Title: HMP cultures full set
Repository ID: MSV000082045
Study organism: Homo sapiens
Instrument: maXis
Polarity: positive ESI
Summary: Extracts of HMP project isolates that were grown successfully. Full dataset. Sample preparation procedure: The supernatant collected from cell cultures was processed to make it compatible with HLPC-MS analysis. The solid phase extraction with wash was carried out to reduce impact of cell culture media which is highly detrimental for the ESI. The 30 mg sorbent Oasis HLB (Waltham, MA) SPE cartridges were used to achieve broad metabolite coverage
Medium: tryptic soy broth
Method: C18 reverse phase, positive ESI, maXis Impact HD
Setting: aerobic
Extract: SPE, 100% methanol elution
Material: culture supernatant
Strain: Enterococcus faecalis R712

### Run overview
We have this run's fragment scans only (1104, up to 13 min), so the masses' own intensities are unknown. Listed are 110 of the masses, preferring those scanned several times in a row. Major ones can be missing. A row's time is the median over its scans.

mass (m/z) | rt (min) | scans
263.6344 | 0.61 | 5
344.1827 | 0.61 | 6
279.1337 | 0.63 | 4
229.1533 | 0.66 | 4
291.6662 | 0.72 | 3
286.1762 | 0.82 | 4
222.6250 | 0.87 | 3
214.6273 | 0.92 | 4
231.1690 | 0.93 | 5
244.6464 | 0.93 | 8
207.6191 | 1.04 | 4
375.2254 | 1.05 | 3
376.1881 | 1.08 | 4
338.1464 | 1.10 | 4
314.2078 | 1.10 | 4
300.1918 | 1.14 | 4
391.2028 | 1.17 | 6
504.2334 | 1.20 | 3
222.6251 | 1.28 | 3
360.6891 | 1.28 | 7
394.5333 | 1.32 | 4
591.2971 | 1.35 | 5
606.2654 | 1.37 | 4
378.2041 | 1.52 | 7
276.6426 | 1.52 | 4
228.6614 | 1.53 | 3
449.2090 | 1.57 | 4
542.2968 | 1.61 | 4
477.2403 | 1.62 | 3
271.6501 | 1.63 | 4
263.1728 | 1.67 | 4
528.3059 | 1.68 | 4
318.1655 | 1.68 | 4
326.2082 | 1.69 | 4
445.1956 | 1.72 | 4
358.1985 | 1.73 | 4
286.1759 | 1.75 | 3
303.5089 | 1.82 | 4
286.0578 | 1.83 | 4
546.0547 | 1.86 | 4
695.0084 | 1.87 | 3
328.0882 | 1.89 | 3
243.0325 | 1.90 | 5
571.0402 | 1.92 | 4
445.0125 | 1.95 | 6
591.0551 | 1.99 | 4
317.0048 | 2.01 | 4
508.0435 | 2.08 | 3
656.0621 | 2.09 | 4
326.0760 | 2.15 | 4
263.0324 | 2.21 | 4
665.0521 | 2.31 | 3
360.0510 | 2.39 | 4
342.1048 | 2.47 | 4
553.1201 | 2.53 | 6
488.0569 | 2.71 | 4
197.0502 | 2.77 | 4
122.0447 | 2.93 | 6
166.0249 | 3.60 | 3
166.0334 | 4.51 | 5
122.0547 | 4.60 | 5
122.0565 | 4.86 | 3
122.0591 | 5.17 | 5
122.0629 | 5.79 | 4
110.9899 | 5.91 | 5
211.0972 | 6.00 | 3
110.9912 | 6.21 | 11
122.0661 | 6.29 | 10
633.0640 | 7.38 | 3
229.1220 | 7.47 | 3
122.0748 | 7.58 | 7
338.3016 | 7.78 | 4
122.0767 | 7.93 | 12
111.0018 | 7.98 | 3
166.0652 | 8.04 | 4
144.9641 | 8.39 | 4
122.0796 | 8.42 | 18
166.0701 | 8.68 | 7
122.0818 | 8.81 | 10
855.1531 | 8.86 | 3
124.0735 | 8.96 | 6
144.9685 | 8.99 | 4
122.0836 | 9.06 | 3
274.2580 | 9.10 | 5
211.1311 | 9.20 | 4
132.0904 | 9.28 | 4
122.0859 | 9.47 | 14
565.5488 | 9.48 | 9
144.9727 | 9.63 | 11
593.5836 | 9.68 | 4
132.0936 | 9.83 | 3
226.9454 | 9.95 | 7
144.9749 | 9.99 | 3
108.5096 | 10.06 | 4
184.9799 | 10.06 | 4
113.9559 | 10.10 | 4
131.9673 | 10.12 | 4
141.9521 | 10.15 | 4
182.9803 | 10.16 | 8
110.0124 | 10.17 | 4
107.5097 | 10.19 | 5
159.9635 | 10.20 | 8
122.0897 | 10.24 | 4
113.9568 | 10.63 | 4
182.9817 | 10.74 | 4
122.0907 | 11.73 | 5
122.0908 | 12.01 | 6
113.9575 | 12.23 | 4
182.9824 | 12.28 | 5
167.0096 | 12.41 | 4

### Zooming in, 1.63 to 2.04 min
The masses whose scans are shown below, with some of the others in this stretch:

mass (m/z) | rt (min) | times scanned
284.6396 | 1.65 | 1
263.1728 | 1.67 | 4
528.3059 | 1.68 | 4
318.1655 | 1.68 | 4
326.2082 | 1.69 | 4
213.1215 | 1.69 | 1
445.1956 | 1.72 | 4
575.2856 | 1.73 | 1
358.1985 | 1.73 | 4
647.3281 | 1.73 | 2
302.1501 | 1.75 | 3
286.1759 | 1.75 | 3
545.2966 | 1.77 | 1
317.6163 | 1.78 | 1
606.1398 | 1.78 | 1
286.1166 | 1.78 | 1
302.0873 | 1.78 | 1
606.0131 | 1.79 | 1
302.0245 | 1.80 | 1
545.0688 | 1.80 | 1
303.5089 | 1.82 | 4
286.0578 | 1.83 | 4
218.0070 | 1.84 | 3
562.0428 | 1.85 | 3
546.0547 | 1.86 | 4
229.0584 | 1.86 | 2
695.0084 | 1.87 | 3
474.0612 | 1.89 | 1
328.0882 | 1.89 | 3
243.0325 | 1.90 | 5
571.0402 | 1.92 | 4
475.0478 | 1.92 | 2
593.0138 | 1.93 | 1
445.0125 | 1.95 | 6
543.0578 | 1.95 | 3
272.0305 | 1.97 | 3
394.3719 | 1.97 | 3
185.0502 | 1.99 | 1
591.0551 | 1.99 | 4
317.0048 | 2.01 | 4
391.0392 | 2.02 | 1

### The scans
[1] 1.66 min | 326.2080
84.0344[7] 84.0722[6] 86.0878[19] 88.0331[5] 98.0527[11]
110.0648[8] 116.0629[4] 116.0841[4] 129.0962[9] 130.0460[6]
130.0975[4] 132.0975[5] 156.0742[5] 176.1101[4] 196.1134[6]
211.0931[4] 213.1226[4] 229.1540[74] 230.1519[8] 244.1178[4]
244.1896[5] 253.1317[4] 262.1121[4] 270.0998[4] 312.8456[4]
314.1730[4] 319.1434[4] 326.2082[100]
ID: Ion C16H28N3O4+, likely [M+H]+ of C16H27N3O4; structure open. A better scan would help confirm this.
Assigned peaks:
213.1226: C10H17N2O3+ (loss of C6H11NO)
229.1540: C11H21N2O3+ (loss of C5H7NO)
230.1519: C15H20NO+
244.1896: C13H26NO3+ (loss of C3H2N2O)
326.2082: C16H28N3O4+ (precursor)
Chance of each structure for C16H27N3O4 [M+H]+:
Pro-Pro-Ile, CCC(C)C(NC(=O)C1CCCN1C(=O)C1CCCN1)C(=O)O 7%
CC(C)C(NC(=O)C1CCN(C(=O)C2CCCN2)CC1)C(=O)O 5%
Pro-Pro-Leu, CC(C)CC(NC(=O)C1CCCN1C(=O)C1CCCN1)C(=O)O 3%
other 85%

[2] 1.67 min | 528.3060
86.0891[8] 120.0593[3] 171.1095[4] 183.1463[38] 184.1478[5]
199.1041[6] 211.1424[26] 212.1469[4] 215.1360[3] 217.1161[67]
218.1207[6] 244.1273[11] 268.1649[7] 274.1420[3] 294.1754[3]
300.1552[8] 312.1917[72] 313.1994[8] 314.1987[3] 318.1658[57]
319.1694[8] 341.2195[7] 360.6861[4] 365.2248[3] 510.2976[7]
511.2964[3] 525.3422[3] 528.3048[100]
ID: Ion C24H42N5O8+, likely [M+H]+ of C24H41N5O8; structure open.
Assigned peaks:
199.1041: C4H15N4O5+
211.1424: C11H19N2O2+
244.1273: C10H18N3O4+
268.1649: C13H22N3O3+
274.1420: C16H20NO3+
294.1754: C10H24N5O5+
300.1552: C13H22N3O5+
312.1917: C15H26N3O4+
313.1994: C17H29O5+
318.1658: C13H24N3O6+
528.3048: C24H42N5O8+ (precursor)
Chance of each structure for C24H41N5O8 [M+H]+:
CC(C)CC(NC(=O)C1CCCN1)C(=O)NC(C(=O)N1CCCC1C(=O)NC(C(=O)O)C(C)O)C(C)O (in silico) 13%
CCC(C)C(NC(=O)C1CCCN1)C(=O)NC(C(=O)N1CCCC1C(=O)NC(C(=O)O)C(C)O)C(C)O (in silico) 5%
other 82%

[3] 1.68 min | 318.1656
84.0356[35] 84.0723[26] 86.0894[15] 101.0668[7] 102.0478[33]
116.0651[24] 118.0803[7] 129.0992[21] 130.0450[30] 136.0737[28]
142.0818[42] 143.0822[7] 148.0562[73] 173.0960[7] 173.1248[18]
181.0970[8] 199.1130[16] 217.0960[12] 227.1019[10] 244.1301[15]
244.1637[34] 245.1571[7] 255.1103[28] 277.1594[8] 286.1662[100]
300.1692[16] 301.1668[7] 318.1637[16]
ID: Tentative composition C13H24N3O6+. A better scan would help confirm this. Much of the strong signal is not assigned to this ion.

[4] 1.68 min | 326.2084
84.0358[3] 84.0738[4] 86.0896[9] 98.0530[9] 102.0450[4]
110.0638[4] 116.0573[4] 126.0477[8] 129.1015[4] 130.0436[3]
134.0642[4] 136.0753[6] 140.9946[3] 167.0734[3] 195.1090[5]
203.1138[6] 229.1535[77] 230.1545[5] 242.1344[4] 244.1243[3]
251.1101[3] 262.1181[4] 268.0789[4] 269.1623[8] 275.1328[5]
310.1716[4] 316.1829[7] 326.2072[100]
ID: Ion C16H28N3O4+, likely [M+H]+ of C16H27N3O4; structure open. A better scan would help confirm this.
Assigned peaks:
129.1015: C6H13N2O+ (loss of C10H15NO3)
136.0753: C8H10NO+ (loss of C8H18N2O3)
229.1535: C11H21N2O3+ (loss of C5H7NO)
269.1623: C14H23NO4+•
326.2072: C16H28N3O4+ (precursor)
Chance of each structure for C16H27N3O4 [M+H]+:
Pro-Pro-Ile, CCC(C)C(NC(=O)C1CCCN1C(=O)C1CCCN1)C(=O)O 7%
CC(C)C(NC(=O)C1CCN(C(=O)C2CCCN2)CC1)C(=O)O 5%
Pro-Pro-Leu, CC(C)CC(NC(=O)C1CCCN1C(=O)C1CCCN1)C(=O)O 3%
other 85%

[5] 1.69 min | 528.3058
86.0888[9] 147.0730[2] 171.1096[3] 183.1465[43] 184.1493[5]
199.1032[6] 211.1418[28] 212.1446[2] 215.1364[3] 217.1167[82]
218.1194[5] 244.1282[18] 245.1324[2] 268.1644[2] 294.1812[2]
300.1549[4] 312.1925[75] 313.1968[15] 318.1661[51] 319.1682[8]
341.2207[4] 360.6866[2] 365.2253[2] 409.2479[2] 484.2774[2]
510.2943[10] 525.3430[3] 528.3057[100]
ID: Ion C24H42N5O8+, likely [M+H]+ of C24H41N5O8; structure open. Class: Polypeptides.
Assigned peaks:
199.1032: C4H15N4O5+
211.1418: C9H17N5O+•
217.1167: C9H17N2O4+
244.1282: C10H18N3O4+
300.1549: C13H22N3O5+
318.1661: C13H24N3O6+
341.2207: C21H29N2O2+
510.2943: C24H40N5O7+ (loss of H2O)
528.3057: C24H42N5O8+ (precursor)
Chance of each structure for C24H41N5O8 [M+H]+:
CC(C)CC(NC(=O)C1CCCN1)C(=O)NC(C(=O)N1CCCC1C(=O)NC(C(=O)O)C(C)O)C(C)O (in silico) 13%
CCC(C)C(NC(=O)C1CCCN1)C(=O)NC(C(=O)N1CCCC1C(=O)NC(C(=O)O)C(C)O)C(C)O (in silico) 5%
other 82%

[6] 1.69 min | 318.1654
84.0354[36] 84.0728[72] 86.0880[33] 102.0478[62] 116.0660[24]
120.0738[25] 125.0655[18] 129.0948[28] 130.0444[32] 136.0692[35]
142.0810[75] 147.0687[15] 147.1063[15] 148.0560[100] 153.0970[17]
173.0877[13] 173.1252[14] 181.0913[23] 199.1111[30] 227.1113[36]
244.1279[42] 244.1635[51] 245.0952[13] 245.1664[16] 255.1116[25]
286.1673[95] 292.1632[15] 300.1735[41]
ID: Tentative composition C13H24N3O6+. A better scan would help confirm this. Much of the strong signal is not assigned to this ion.

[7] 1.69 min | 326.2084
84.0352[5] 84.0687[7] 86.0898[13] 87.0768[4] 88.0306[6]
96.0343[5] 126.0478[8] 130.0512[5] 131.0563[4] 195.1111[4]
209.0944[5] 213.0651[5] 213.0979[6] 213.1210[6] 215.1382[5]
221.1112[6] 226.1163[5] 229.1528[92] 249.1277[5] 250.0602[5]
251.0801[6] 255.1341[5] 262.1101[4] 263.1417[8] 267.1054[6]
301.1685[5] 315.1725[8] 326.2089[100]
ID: Ion C16H28N3O4+, likely [M+H]+ of C16H27N3O4; structure open. A better scan would help confirm this.
Assigned peaks:
195.1111: C10H15N2O2+ (loss of C6H13NO2)
215.1382: C10H19N2O3+ (loss of C6H9NO)
226.1163: C10H16N3O3+ (loss of C6H12O)
229.1528: C11H21N2O3+ (loss of C5H7NO)
255.1341: C12H19N2O4+ (loss of C4H9N)
326.2089: C16H28N3O4+ (precursor)
Chance of each structure for C16H27N3O4 [M+H]+:
Pro-Pro-Ile, CCC(C)C(NC(=O)C1CCCN1C(=O)C1CCCN1)C(=O)O 7%
CC(C)C(NC(=O)C1CCN(C(=O)C2CCCN2)CC1)C(=O)O 5%
Pro-Pro-Leu, CC(C)CC(NC(=O)C1CCCN1C(=O)C1CCCN1)C(=O)O 3%
other 85%

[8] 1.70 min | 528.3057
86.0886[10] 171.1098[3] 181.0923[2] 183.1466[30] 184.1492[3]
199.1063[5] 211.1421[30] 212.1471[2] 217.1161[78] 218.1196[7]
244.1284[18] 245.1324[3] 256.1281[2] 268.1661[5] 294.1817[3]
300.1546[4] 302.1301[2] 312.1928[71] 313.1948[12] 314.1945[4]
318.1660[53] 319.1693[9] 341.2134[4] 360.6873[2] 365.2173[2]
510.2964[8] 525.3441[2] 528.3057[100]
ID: Ion C24H42N5O8+, likely [M+H]+ of C24H41N5O8; structure open. Class: Polypeptides.
Assigned peaks:
199.1063: C9H15N2O3+
244.1284: C10H18N3O4+
300.1546: C13H22N3O5+
318.1660: C13H24N3O6+
341.2134: C15H33O8+ (loss of C9H9N5)
528.3057: C24H42N5O8+ (precursor)
Chance of each structure for C24H41N5O8 [M+H]+:
CC(C)CC(NC(=O)C1CCCN1)C(=O)NC(C(=O)N1CCCC1C(=O)NC(C(=O)O)C(C)O)C(C)O (in silico) 13%
CCC(C)C(NC(=O)C1CCCN1)C(=O)NC(C(=O)N1CCCC1C(=O)NC(C(=O)O)C(C)O)C(C)O (in silico) 5%
other 82%

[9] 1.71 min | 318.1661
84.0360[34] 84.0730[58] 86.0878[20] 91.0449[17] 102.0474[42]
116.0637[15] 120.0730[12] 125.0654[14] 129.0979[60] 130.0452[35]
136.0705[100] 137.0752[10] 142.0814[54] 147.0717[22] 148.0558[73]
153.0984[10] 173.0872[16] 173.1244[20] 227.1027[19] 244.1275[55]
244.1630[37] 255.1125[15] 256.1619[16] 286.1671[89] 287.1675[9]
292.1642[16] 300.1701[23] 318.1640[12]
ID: Tentative composition C13H24N3O6+. A better scan would help confirm this. Much of the strong signal is not assigned to this ion.

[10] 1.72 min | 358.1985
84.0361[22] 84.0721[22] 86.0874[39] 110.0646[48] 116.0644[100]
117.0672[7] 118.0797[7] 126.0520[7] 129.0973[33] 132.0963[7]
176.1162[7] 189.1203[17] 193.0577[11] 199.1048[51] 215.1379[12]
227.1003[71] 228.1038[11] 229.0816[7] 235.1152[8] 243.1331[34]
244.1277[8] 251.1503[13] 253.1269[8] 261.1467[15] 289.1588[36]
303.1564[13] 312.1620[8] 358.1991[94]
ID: Tentative composition C16H28N3O6+. A better scan would help confirm this.

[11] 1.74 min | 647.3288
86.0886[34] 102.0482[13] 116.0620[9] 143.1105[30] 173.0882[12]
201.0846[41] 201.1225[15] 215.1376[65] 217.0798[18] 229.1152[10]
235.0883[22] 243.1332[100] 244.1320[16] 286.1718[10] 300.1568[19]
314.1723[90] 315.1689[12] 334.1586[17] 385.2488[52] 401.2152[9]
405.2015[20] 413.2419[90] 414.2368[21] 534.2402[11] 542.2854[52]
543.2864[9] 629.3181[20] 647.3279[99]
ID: Ion C27H47N6O12+, likely [M+H]+ of C27H46N6O12; structure open.
Assigned peaks:
201.0846: C6H11N5O3+•
201.1225: C9H17N2O3+
215.1376: C10H19N2O3+
229.1152: C5H17N4O6+
244.1320: C15H18NO2+
286.1718: C8H24N5O6+
315.1689: C18H23N2O3+
385.2488: C23H33N2O3+
405.2015: C21H29N2O6+
413.2419: C24H33N2O4+
647.3279: C27H47N6O12+ (precursor)

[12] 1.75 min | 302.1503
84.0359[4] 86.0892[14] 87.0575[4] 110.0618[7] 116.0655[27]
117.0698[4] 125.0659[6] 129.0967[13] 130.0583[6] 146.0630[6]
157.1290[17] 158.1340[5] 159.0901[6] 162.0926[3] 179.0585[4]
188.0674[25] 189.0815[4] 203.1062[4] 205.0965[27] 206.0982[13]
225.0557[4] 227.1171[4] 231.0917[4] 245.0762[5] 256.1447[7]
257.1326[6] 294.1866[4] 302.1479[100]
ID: Tentative composition C16H20N3O3+.

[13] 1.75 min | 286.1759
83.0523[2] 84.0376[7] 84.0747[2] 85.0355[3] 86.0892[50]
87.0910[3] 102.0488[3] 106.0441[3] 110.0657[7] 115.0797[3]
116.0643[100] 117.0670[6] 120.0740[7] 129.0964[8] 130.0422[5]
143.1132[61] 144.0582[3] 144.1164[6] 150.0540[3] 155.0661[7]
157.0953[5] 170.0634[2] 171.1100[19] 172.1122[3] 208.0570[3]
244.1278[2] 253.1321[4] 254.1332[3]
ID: Tentative composition C13H24N3O4+. Much of the strong signal is not assigned to this ion.

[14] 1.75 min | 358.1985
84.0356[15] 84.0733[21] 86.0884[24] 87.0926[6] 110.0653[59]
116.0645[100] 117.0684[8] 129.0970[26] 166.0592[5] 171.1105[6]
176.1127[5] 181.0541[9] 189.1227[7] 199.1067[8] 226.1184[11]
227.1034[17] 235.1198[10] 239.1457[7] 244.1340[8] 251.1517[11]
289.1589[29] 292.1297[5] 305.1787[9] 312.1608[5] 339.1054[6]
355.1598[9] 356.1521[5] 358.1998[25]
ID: Tentative composition C16H28N3O6+. A better scan would help confirm this. Much of the strong signal is not assigned to this ion.

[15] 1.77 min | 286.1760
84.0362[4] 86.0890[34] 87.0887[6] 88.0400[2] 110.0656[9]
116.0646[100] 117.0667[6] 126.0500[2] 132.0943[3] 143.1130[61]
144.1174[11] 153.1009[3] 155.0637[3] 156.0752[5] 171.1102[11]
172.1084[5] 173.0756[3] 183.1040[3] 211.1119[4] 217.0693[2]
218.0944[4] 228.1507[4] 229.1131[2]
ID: Tentative composition C13H24N3O4+. Much of the strong signal is not assigned to this ion.

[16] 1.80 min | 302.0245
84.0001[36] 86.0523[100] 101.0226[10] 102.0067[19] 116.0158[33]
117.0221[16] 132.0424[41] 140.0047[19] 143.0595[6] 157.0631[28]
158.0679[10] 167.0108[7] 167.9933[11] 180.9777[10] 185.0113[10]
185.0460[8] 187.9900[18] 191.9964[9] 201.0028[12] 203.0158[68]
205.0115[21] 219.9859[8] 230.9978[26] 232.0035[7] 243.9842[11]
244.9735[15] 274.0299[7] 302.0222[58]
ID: Not annotated.

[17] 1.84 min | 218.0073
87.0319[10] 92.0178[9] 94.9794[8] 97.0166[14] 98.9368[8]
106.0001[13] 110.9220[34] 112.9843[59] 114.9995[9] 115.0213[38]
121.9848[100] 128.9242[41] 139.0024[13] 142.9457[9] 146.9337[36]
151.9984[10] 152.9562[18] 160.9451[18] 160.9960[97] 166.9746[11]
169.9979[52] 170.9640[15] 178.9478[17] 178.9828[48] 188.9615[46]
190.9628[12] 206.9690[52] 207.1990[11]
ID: Reads as inorganic or metal-containing ion.

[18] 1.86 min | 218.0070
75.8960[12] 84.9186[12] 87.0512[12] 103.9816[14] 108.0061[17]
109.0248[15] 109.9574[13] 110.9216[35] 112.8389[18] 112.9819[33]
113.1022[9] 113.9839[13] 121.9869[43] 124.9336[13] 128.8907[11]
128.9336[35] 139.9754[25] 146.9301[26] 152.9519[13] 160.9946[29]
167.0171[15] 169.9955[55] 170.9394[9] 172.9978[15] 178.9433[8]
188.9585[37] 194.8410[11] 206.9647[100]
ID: Reads as inorganic or metal-containing ion. A better scan would help confirm this.

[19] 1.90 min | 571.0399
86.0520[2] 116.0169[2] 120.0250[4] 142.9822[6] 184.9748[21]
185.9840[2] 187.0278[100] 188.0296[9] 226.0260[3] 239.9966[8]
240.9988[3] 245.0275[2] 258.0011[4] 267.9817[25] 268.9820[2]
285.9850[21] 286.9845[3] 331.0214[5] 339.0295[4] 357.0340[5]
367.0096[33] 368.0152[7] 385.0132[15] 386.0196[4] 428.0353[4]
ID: Ranked ion formulas (unconfirmed): C22H21O14P2+ 0.12.

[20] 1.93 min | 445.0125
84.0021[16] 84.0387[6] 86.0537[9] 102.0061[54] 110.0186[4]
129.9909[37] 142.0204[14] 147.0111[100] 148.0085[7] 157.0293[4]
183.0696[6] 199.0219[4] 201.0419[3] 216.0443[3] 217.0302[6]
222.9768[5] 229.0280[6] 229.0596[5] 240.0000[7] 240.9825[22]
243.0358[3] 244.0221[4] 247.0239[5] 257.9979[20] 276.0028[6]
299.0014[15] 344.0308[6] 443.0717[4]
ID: Ranked ion formulas (unconfirmed): C14H13N4O9S2+ 0.08.

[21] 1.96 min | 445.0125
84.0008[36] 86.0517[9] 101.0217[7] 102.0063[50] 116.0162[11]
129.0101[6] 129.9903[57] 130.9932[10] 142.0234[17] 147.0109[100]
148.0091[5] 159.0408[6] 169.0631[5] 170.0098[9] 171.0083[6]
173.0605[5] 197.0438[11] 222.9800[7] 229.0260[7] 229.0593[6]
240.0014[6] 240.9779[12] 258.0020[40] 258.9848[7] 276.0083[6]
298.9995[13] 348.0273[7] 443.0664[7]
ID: Ranked ion formulas (unconfirmed): C20H8F3N2O5S+ 0.30.

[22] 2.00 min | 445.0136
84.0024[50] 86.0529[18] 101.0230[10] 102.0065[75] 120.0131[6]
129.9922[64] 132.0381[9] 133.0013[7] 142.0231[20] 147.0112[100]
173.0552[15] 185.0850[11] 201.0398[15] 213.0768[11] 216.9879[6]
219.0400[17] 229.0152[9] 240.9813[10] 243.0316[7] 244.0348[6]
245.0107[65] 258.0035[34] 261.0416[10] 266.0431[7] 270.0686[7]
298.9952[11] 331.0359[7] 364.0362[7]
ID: Not annotated.

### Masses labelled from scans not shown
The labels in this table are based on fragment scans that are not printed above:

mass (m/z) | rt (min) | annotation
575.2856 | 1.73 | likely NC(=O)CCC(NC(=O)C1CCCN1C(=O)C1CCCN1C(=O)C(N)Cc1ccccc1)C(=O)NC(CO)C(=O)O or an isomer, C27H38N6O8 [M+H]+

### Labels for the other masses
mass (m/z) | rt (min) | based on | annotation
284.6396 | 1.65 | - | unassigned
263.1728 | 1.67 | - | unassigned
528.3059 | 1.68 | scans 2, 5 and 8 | probably C24H41N5O8 [M+H]+
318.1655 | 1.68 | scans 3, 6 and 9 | tentatively C13H24N3O6+ (the spectrum may be mixed)
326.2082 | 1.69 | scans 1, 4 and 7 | probably C16H27N3O4 [M+H]+
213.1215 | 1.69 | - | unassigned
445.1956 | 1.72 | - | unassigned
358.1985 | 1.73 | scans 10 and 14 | tentatively C16H28N3O6+
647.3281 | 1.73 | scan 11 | probably C27H46N6O12 [M+H]+
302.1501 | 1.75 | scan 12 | tentatively C16H20N3O3+
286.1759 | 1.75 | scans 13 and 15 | tentatively C13H24N3O4+ (the spectrum may be mixed)
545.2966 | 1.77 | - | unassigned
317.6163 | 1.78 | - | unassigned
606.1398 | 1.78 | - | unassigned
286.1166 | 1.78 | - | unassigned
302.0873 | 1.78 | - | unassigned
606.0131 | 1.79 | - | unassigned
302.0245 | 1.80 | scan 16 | unassigned
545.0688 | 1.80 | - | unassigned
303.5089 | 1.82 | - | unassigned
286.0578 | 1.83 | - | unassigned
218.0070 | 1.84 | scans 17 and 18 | probably an inorganic or metal-containing ion
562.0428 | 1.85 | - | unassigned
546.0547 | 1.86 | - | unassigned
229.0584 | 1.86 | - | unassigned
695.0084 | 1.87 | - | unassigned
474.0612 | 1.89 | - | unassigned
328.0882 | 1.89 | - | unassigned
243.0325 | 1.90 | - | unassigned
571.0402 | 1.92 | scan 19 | unassigned
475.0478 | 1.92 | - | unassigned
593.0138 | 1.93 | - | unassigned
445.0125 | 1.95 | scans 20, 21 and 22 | unassigned
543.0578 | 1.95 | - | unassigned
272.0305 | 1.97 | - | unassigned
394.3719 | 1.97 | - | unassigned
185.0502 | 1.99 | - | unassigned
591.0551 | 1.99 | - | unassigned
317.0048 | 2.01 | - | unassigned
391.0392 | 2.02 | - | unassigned